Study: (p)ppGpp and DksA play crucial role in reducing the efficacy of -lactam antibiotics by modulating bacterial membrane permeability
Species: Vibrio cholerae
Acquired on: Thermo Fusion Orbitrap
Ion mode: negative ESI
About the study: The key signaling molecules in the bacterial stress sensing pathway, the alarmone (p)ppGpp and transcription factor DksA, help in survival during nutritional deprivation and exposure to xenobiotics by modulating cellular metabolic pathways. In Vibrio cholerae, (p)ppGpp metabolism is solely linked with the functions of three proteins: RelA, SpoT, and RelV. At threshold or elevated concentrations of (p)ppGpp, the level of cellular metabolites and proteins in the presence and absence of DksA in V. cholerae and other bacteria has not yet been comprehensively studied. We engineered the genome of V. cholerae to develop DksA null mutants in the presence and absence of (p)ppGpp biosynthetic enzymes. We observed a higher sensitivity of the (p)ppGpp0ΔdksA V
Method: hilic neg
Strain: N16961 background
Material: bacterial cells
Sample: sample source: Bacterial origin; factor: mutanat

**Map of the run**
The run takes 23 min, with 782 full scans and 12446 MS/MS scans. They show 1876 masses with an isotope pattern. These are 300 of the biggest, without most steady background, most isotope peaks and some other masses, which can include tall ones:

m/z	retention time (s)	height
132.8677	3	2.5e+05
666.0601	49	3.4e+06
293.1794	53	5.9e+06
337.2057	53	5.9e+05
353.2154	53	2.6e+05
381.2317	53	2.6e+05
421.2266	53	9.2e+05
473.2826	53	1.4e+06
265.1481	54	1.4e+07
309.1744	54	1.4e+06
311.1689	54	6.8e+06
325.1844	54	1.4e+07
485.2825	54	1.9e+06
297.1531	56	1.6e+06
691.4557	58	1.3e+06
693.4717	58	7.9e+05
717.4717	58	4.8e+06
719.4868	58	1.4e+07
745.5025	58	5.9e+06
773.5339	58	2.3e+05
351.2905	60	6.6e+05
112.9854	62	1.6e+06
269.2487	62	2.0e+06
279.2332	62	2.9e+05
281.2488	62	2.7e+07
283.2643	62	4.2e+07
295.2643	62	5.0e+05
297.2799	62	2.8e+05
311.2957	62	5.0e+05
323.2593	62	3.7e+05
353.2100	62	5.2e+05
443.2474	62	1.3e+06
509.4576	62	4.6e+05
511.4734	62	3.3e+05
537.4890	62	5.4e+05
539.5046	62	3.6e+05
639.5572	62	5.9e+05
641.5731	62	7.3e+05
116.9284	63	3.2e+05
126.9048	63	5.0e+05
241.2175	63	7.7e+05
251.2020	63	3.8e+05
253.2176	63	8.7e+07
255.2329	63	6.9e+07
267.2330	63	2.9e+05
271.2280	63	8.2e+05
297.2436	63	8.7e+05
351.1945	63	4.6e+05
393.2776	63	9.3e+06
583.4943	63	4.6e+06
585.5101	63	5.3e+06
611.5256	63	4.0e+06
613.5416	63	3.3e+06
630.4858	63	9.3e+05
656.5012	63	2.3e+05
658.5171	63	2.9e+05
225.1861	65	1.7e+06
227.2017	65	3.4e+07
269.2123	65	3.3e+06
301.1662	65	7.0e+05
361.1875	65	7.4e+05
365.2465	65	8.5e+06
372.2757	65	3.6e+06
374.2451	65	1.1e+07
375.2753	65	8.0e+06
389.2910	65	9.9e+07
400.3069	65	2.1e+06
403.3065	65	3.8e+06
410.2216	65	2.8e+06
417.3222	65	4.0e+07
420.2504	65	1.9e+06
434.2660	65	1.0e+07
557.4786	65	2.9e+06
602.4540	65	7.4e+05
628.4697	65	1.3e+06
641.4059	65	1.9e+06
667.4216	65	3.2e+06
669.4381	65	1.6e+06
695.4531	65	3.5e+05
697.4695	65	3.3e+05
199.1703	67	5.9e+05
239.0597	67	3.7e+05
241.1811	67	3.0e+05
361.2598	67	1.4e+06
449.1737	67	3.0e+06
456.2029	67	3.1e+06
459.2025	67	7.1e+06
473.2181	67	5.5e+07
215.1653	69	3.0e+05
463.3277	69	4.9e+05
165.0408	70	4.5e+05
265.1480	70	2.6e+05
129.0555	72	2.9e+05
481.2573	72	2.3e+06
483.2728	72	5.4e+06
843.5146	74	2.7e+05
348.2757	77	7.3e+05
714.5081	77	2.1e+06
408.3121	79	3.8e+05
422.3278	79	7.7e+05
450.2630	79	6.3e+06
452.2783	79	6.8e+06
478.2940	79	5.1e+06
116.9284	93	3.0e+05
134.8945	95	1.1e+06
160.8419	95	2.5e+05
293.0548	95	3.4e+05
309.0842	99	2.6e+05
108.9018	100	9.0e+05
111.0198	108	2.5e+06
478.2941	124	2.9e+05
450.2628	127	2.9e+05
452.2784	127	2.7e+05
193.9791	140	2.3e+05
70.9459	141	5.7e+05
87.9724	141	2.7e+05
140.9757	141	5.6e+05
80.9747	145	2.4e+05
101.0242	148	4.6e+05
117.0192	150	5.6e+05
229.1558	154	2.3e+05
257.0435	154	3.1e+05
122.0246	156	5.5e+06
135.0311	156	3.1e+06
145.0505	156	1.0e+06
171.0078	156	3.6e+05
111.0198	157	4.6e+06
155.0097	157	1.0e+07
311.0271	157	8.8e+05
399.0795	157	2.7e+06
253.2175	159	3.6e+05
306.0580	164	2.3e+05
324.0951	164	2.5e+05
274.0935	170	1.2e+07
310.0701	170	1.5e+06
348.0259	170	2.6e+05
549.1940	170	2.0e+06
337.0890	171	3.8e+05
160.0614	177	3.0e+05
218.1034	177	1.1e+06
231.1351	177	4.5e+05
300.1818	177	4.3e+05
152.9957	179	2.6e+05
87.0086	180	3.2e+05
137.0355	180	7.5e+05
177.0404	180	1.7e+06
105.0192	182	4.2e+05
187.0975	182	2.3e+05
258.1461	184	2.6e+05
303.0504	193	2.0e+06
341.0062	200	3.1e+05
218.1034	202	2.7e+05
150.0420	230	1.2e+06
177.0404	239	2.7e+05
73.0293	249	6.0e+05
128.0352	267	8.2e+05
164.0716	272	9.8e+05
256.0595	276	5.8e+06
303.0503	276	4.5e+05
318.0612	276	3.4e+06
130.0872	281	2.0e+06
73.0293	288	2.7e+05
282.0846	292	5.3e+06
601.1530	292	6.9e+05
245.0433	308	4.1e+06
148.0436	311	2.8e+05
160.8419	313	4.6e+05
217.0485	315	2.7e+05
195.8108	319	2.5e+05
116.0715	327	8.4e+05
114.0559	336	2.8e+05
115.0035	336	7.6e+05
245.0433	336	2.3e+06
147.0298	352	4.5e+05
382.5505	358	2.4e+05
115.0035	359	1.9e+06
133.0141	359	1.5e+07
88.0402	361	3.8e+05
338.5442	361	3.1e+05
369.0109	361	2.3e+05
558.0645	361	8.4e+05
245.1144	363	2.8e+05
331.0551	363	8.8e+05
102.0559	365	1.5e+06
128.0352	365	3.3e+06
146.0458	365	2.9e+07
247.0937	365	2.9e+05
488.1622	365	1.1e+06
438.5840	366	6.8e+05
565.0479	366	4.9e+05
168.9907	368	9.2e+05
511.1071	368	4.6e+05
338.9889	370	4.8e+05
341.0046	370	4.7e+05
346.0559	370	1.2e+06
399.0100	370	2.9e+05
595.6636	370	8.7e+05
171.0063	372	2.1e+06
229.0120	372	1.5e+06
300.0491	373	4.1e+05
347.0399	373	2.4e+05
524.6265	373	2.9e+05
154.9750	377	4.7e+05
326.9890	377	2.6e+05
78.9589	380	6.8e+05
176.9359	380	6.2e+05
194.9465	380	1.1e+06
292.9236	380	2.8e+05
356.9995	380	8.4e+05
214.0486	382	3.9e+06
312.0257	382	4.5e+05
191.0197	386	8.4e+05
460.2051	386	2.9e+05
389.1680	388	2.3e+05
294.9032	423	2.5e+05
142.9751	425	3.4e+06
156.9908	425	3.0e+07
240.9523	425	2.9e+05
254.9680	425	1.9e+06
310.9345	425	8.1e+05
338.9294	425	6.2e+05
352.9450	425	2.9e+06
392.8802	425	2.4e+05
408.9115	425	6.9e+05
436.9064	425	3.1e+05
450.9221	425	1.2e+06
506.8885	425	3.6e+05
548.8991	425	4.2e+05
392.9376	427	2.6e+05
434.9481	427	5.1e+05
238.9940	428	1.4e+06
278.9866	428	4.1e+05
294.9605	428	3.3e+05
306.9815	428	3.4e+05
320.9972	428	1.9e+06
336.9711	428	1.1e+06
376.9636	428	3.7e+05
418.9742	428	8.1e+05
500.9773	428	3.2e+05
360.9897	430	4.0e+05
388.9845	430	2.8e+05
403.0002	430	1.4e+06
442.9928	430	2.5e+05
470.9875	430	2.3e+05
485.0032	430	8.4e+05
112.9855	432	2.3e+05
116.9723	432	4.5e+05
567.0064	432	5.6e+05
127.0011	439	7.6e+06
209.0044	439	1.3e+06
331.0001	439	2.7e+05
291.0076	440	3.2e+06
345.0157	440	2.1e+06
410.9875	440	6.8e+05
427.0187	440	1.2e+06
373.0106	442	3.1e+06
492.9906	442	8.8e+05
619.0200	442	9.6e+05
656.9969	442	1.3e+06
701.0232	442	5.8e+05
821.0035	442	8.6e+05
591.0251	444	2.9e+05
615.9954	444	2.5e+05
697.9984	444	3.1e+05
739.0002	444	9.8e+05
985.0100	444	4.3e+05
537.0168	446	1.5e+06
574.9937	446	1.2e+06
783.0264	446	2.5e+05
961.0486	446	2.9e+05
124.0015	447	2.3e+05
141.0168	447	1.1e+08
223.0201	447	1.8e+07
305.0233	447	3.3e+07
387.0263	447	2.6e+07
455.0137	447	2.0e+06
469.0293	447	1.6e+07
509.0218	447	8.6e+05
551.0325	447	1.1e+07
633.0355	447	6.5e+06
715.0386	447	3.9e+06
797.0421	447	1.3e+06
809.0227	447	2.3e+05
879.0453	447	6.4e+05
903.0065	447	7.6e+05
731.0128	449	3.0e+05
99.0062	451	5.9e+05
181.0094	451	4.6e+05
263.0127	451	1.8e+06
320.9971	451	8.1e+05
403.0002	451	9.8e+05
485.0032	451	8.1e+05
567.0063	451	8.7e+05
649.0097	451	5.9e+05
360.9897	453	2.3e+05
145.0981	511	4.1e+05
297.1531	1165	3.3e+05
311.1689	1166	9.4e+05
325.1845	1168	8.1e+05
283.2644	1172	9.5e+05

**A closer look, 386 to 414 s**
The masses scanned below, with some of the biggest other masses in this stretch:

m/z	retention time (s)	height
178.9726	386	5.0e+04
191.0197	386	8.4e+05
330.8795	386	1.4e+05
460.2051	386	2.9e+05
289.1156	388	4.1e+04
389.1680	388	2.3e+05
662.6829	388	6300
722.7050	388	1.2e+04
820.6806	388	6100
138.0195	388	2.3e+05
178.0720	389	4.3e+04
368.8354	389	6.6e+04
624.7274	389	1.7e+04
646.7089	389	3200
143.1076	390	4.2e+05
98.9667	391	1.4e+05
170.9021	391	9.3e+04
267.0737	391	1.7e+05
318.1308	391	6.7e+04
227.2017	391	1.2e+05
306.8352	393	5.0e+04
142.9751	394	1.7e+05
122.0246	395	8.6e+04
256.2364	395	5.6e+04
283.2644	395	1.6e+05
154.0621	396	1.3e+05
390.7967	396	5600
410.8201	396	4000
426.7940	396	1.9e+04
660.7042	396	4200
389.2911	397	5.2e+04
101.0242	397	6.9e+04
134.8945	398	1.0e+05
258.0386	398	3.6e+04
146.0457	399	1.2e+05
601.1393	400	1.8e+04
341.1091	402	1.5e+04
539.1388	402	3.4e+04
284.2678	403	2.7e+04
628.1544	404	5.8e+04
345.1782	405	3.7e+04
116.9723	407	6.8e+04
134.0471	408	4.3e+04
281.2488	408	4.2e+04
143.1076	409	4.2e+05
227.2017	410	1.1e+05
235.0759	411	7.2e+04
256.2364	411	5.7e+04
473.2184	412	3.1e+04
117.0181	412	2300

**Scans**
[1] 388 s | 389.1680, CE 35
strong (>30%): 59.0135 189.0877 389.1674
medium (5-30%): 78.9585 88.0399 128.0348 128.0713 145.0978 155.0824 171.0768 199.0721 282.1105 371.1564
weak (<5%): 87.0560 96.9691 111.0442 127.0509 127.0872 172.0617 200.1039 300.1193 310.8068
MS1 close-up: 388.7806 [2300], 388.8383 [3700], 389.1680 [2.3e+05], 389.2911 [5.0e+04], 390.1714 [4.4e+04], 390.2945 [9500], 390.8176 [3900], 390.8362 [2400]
Likely formula C15H26N4O8 ([M-H]-, ion C15H25N4O8-).
Ranked candidates for C15H26N4O8 [M-H]-: 45% alanyl-gamma-glutamyl-meso-diaminopimelic acid, CC(N)C(=O)NC(CCC(=O)NC(CCCC(N)C(=O)O)C(=O)O)C(=O)O | 17% CC(N)C(=O)NC(CCC(=O)O)C(=O)NC(CCCC(N)C(=O)O)C(=O)O | 38% something else
Peak assignments: 389.1674 precursor | 371.1564 C15H23N4O7- | 199.0721 C8H11N2O4- | 189.0877 C7H13N2O4- | 171.0768 C7H11N2O3- | 155.0824 C7H11N2O2- | 145.0978 C6H13N2O2- | 128.0713 C6H10NO2- | 128.0348 C5H6NO3- | 127.0872 C6H11N2O- | 127.0509 C5H7N2O2- | 88.0399 C3H6NO2- | 87.0560 C3H7N2O- | 59.0135 C2H3O2-

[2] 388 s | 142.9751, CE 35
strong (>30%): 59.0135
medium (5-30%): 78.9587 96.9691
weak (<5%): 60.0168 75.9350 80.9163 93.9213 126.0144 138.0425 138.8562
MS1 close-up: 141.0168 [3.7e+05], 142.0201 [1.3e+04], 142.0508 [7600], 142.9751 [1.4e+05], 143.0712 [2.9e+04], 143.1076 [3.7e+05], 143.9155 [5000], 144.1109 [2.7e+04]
Not annotated. The spectrum may be mixed.

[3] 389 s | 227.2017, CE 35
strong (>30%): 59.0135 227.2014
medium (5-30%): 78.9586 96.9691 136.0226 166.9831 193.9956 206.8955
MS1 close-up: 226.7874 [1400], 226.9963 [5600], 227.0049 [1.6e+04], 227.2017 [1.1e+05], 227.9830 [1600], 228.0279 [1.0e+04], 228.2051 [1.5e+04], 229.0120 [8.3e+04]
Likely formula C14H28O2 ([M-H]-, ion C14H27O2-).

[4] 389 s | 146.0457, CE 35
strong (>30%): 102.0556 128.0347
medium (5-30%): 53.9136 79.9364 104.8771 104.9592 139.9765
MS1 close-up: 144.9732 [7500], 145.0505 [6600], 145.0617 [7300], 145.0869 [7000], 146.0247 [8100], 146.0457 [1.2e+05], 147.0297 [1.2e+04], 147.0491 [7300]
Likely glutamic acid, NC(CCC(=O)O)C(=O)O (C5H9NO4, [M-H]-). A better scan would help confirm this.
Ranked candidates for C5H9NO4 [M-H]-: 84% glutamic acid, NC(CCC(=O)O)C(=O)O | 16% something else
Peak assignments: 128.0347 C5H6NO3- | 102.0556 C4H8NO2-

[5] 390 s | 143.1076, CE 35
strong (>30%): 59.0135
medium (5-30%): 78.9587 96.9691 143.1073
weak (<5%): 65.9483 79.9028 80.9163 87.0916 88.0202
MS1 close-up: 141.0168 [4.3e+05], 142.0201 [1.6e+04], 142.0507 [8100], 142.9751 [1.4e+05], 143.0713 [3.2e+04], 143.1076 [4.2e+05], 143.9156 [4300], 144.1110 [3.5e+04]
Likely formula C8H16O2 ([M-H]-, ion C8H15O2-). A better scan would help confirm this.
Ranked candidates for C8H16O2 [M-H]-: 16% Hexyl acetate, CCCCCCOC(C)=O | 9% octanoate, CCCCCCCC(=O)O | 75% something else
Peak assignments: 143.1073 precursor | 59.0135 C2H3O2-

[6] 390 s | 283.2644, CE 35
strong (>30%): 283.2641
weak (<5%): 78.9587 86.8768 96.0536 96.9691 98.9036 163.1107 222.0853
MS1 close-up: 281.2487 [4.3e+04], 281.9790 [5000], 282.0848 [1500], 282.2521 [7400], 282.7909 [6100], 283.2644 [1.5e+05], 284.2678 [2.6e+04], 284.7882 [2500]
Best ion formula, uncertain: C18H35O2-.

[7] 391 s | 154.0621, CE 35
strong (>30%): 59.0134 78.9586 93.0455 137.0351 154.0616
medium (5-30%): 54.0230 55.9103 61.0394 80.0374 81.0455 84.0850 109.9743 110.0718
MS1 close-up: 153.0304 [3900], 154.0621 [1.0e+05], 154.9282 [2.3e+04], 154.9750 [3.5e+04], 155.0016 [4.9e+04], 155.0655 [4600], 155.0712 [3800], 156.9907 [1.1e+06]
Likely histidine, NC(Cc1c[nH]cn1)C(=O)O (C6H9N3O2, [M-H]-). Class: Carboxylic acids and derivatives.
Ranked candidates for C6H9N3O2 [M-H]-: 87% histidine, NC(Cc1c[nH]cn1)C(=O)O | 13% something else
Peak assignments: 154.0616 precursor | 137.0351 C6H5N2O2- | 110.0718 C5H8N3- | 93.0455 C5H5N2- | 81.0455 C4H5N2- from *Cc1c[nH]cn1 | 80.0374 C4H4N2-• | 59.0134 C2H3O2- acetate or sugar cross-ring ion

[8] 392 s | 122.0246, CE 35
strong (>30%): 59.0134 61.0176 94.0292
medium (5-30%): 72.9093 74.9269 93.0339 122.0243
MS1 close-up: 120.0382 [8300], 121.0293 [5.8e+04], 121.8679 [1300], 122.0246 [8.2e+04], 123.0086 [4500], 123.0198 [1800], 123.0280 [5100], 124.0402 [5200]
Likely formula C6H5NO2 ([M-H]-, ion C6H4NO2-).

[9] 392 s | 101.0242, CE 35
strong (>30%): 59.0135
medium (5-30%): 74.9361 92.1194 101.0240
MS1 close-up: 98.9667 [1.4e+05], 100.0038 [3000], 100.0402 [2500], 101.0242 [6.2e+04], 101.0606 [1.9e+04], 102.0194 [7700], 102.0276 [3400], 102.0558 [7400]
Likely formula C4H6O3 ([M-H]-, ion C4H5O3-).
Ranked candidates for C4H6O3 [M-H]-: 25% Acetic anhydride, CC(=O)OC(C)=O | 75% something else
Peak assignments: 101.0240 precursor | 59.0135 C2H3O2-

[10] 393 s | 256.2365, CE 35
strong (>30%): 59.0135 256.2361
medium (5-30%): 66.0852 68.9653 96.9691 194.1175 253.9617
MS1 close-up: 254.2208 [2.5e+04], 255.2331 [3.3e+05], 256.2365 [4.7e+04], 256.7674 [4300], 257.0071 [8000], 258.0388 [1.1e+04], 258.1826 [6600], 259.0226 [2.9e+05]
Likely formula C16H32O2 ([M-H]-, ion C16H31O2-). What was isolated is the M+1 isotope of that ion.

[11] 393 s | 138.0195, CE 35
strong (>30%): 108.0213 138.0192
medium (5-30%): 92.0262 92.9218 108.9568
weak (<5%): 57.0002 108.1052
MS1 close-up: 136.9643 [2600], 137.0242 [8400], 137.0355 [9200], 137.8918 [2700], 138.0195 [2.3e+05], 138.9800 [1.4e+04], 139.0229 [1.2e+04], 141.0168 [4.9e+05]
The ion is C6H4NO3-.

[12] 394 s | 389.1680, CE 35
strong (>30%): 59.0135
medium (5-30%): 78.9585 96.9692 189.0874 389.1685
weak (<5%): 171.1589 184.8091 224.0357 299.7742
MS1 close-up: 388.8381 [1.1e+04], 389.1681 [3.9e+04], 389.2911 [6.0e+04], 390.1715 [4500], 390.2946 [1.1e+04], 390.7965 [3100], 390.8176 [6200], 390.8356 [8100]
Likely formula C15H26N4O8 ([M-H]-, ion C15H25N4O8-). A better scan would help confirm this. The spectrum may be mixed.
Ranked candidates for C15H26N4O8 [M-H]-: 40% alanyl-gamma-glutamyl-meso-diaminopimelic acid, CC(N)C(=O)NC(CCC(=O)NC(CCCC(N)C(=O)O)C(=O)O)C(=O)O | 16% CC(N)C(=O)NC(CCC(=O)O)C(=O)NC(CCCC(N)C(=O)O)C(=O)O | 44% something else
Peak assignments: 389.1685 precursor | 189.0874 C7H13N2O4- | 59.0135 C2H3O2-

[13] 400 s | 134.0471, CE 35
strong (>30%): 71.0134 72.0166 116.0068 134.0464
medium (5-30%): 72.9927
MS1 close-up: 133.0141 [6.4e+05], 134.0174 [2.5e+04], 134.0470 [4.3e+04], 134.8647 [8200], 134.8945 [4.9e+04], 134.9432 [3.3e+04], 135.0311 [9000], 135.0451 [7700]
The ion is C5H4N5-. A better scan would help confirm this. Some main peaks are unassigned, so the spectrum may be mixed.

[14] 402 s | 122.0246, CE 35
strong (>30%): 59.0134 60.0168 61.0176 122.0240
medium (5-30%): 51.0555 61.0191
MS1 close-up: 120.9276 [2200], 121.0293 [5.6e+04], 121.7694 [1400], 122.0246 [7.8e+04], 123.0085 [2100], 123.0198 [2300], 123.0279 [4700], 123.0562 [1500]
The ion is C6H4NO2-. A better scan would help confirm this.

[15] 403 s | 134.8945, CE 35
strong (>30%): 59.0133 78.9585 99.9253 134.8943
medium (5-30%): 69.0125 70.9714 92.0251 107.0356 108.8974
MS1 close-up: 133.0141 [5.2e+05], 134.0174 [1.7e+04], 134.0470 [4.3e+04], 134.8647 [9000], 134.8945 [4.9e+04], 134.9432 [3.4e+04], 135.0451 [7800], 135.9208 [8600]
Reads as inorganic or metal-containing ion. A better scan would help confirm this. The spectrum may be mixed.

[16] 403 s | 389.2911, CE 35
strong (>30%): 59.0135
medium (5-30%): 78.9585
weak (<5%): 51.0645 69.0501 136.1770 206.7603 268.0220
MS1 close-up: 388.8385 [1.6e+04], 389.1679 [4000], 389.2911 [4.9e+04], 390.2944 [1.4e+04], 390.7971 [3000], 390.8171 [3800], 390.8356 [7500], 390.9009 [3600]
Best ion formula, uncertain: C21H41O6-.
Peak assignments: 59.0135 C2H3O2-

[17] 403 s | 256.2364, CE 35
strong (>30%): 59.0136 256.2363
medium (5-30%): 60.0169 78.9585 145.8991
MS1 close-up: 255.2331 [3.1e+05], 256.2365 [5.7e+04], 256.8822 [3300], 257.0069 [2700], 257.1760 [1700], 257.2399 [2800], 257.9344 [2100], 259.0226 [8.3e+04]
Likely formula C16H32O2 ([M-H]-, ion C16H31O2-). What was isolated is the M+1 isotope of that ion.

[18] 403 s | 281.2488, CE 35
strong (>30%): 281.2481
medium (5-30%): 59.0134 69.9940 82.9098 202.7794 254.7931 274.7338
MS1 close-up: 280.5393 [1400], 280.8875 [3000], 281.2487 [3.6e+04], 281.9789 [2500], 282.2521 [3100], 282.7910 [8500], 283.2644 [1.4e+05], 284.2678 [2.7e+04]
Best ion formula, uncertain: C18H33O2-.

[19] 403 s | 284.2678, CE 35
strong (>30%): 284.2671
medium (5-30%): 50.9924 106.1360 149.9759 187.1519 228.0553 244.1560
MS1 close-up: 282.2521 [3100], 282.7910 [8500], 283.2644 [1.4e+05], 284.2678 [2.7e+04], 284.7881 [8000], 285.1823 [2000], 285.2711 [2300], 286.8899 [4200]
Best ion formula, uncertain: C18H35O2-. What was isolated is the M+1 isotope of that ion.

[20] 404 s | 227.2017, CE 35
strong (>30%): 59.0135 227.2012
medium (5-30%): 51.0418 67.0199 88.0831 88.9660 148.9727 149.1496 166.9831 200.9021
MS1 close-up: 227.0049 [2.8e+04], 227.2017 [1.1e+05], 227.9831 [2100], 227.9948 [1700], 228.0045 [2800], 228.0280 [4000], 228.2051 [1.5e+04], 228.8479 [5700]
Likely formula C14H28O2 ([M-H]-, ion C14H27O2-). Class: Fatty Acyls. A better scan would help confirm this.
Ranked candidates for C14H28O2 [M-H]-: 26% Myristic acid, CCCCCCCCCCCCCC(=O)O | 11% Dodecyl acetate, CCCCCCCCCCCCOC(C)=O | 63% something else
Peak assignments: 227.2012 precursor | 59.0135 C2H3O2-

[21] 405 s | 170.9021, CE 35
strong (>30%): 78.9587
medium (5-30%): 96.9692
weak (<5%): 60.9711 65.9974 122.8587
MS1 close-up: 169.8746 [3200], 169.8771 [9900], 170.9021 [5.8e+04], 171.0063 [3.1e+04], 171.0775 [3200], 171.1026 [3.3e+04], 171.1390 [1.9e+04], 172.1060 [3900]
Reads as inorganic or metal-containing ion. The spectrum may be mixed.

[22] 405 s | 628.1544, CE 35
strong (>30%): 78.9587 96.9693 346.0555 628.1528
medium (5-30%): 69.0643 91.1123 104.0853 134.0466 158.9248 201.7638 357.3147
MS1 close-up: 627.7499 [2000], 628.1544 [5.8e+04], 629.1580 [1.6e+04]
Likely formula C19H33N7O13P2 ([M-H]-, ion C19H32N7O13P2-). Class: Purine nucleotides.
Peak assignments: 628.1528 precursor | 134.0466 C5H4N5- | 96.9693 H2O4P- | 78.9587 O3P-

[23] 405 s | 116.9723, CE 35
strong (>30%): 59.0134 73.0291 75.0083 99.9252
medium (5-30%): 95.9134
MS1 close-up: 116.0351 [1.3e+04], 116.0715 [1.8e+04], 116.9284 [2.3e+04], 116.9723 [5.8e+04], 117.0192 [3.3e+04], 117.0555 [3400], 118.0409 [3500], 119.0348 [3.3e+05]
No confident match or formula. The spectrum may be mixed.

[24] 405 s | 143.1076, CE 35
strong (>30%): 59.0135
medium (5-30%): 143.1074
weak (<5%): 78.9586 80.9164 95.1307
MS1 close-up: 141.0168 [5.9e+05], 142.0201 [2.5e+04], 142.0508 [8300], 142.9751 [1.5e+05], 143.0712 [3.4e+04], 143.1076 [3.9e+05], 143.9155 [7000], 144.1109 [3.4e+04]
Likely formula C8H16O2 ([M-H]-, ion C8H15O2-).
Ranked candidates for C8H16O2 [M-H]-: 9% octanoate, CCCCCCCC(=O)O | 6% Hexyl acetate, CCCCCCOC(C)=O | 3% 3,3-dimethylhexanoic acid, CCCC(C)(C)CC(=O)O | 3% oct-4-ene-1,2-diol, CCCC=CCC(O)CO | 3% 3,5-dimethylhexanoic acid, CC(C)CC(C)CC(=O)O | 76% something else
Peak assignments: 143.1074 precursor | 59.0135 C2H3O2-

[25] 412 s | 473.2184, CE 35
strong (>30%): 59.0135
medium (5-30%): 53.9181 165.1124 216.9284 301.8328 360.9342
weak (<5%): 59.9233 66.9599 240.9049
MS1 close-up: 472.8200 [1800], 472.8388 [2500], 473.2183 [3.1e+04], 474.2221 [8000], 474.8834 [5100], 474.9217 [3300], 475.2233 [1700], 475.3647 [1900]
Candidate ion formulas, none certain: C26H33O8-, score 0.90. Top candidate: [M-H]- of C26H34O8. Assuming C26H33O8-: peaks explained: 165.1124 C7H17O4-, 59.0135 C2H3O2-.

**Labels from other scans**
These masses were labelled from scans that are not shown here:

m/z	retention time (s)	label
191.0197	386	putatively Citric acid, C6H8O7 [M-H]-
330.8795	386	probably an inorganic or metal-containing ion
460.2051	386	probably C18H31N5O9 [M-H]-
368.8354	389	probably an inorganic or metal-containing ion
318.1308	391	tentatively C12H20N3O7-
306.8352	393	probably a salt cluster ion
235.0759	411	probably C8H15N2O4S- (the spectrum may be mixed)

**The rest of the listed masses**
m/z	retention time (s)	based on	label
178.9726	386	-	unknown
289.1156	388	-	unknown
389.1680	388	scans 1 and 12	probably C15H26N4O8 [M-H]-
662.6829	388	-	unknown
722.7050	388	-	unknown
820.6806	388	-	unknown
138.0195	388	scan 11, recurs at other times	probably C6H4NO3- (perhaps background, or a peak's tail)
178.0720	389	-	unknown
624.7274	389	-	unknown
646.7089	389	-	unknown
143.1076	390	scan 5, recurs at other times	probably C8H16O2 [M-H]- (perhaps background, or a peak's tail)
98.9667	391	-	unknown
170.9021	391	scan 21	probably an inorganic or metal-containing ion
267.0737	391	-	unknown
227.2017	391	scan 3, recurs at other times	probably C14H28O2 [M-H]- (perhaps background, or a peak's tail)
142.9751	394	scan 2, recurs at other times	unknown (perhaps background, or a peak's tail)
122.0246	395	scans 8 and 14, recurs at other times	probably C6H5NO2 [M-H]- (perhaps background, or a peak's tail)
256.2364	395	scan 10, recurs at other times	perhaps an isotope peak of C16H31O2- (perhaps background, or a peak's tail)
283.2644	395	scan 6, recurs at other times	tentatively C18H35O2- (perhaps background, or a peak's tail)
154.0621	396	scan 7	likely histidine, C6H9N3O2 [M-H]-
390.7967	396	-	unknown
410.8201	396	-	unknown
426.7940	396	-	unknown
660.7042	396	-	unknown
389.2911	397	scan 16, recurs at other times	tentatively C21H41O6- (perhaps background, or a peak's tail)
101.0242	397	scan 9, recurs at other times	probably C4H6O3 [M-H]- (perhaps background, or a peak's tail)
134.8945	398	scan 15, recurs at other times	probably an inorganic or metal-containing ion (perhaps background, or a peak's tail)
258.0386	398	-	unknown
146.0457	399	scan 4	likely glutamic acid, C5H9NO4 [M-H]-
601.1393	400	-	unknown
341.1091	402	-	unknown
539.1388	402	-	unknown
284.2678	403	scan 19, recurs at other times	perhaps an isotope peak of C18H35O2- (perhaps background, or a peak's tail)
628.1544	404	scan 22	probably C19H33N7O13P2 [M-H]-
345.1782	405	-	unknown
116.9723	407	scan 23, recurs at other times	unknown (perhaps background, or a peak's tail)
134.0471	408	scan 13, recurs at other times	probably C5H4N5- (the spectrum may be mixed) (perhaps background, or a peak's tail)
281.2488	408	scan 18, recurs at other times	tentatively C18H33O2- (perhaps background, or a peak's tail)
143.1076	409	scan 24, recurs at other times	probably C8H16O2 [M-H]- (perhaps background, or a peak's tail)
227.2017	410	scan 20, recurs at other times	probably C14H28O2 [M-H]- (perhaps background, or a peak's tail)
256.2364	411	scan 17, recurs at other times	perhaps an isotope peak of C16H31O2- (perhaps background, or a peak's tail)
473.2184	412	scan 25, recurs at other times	unknown (perhaps background, or a peak's tail)
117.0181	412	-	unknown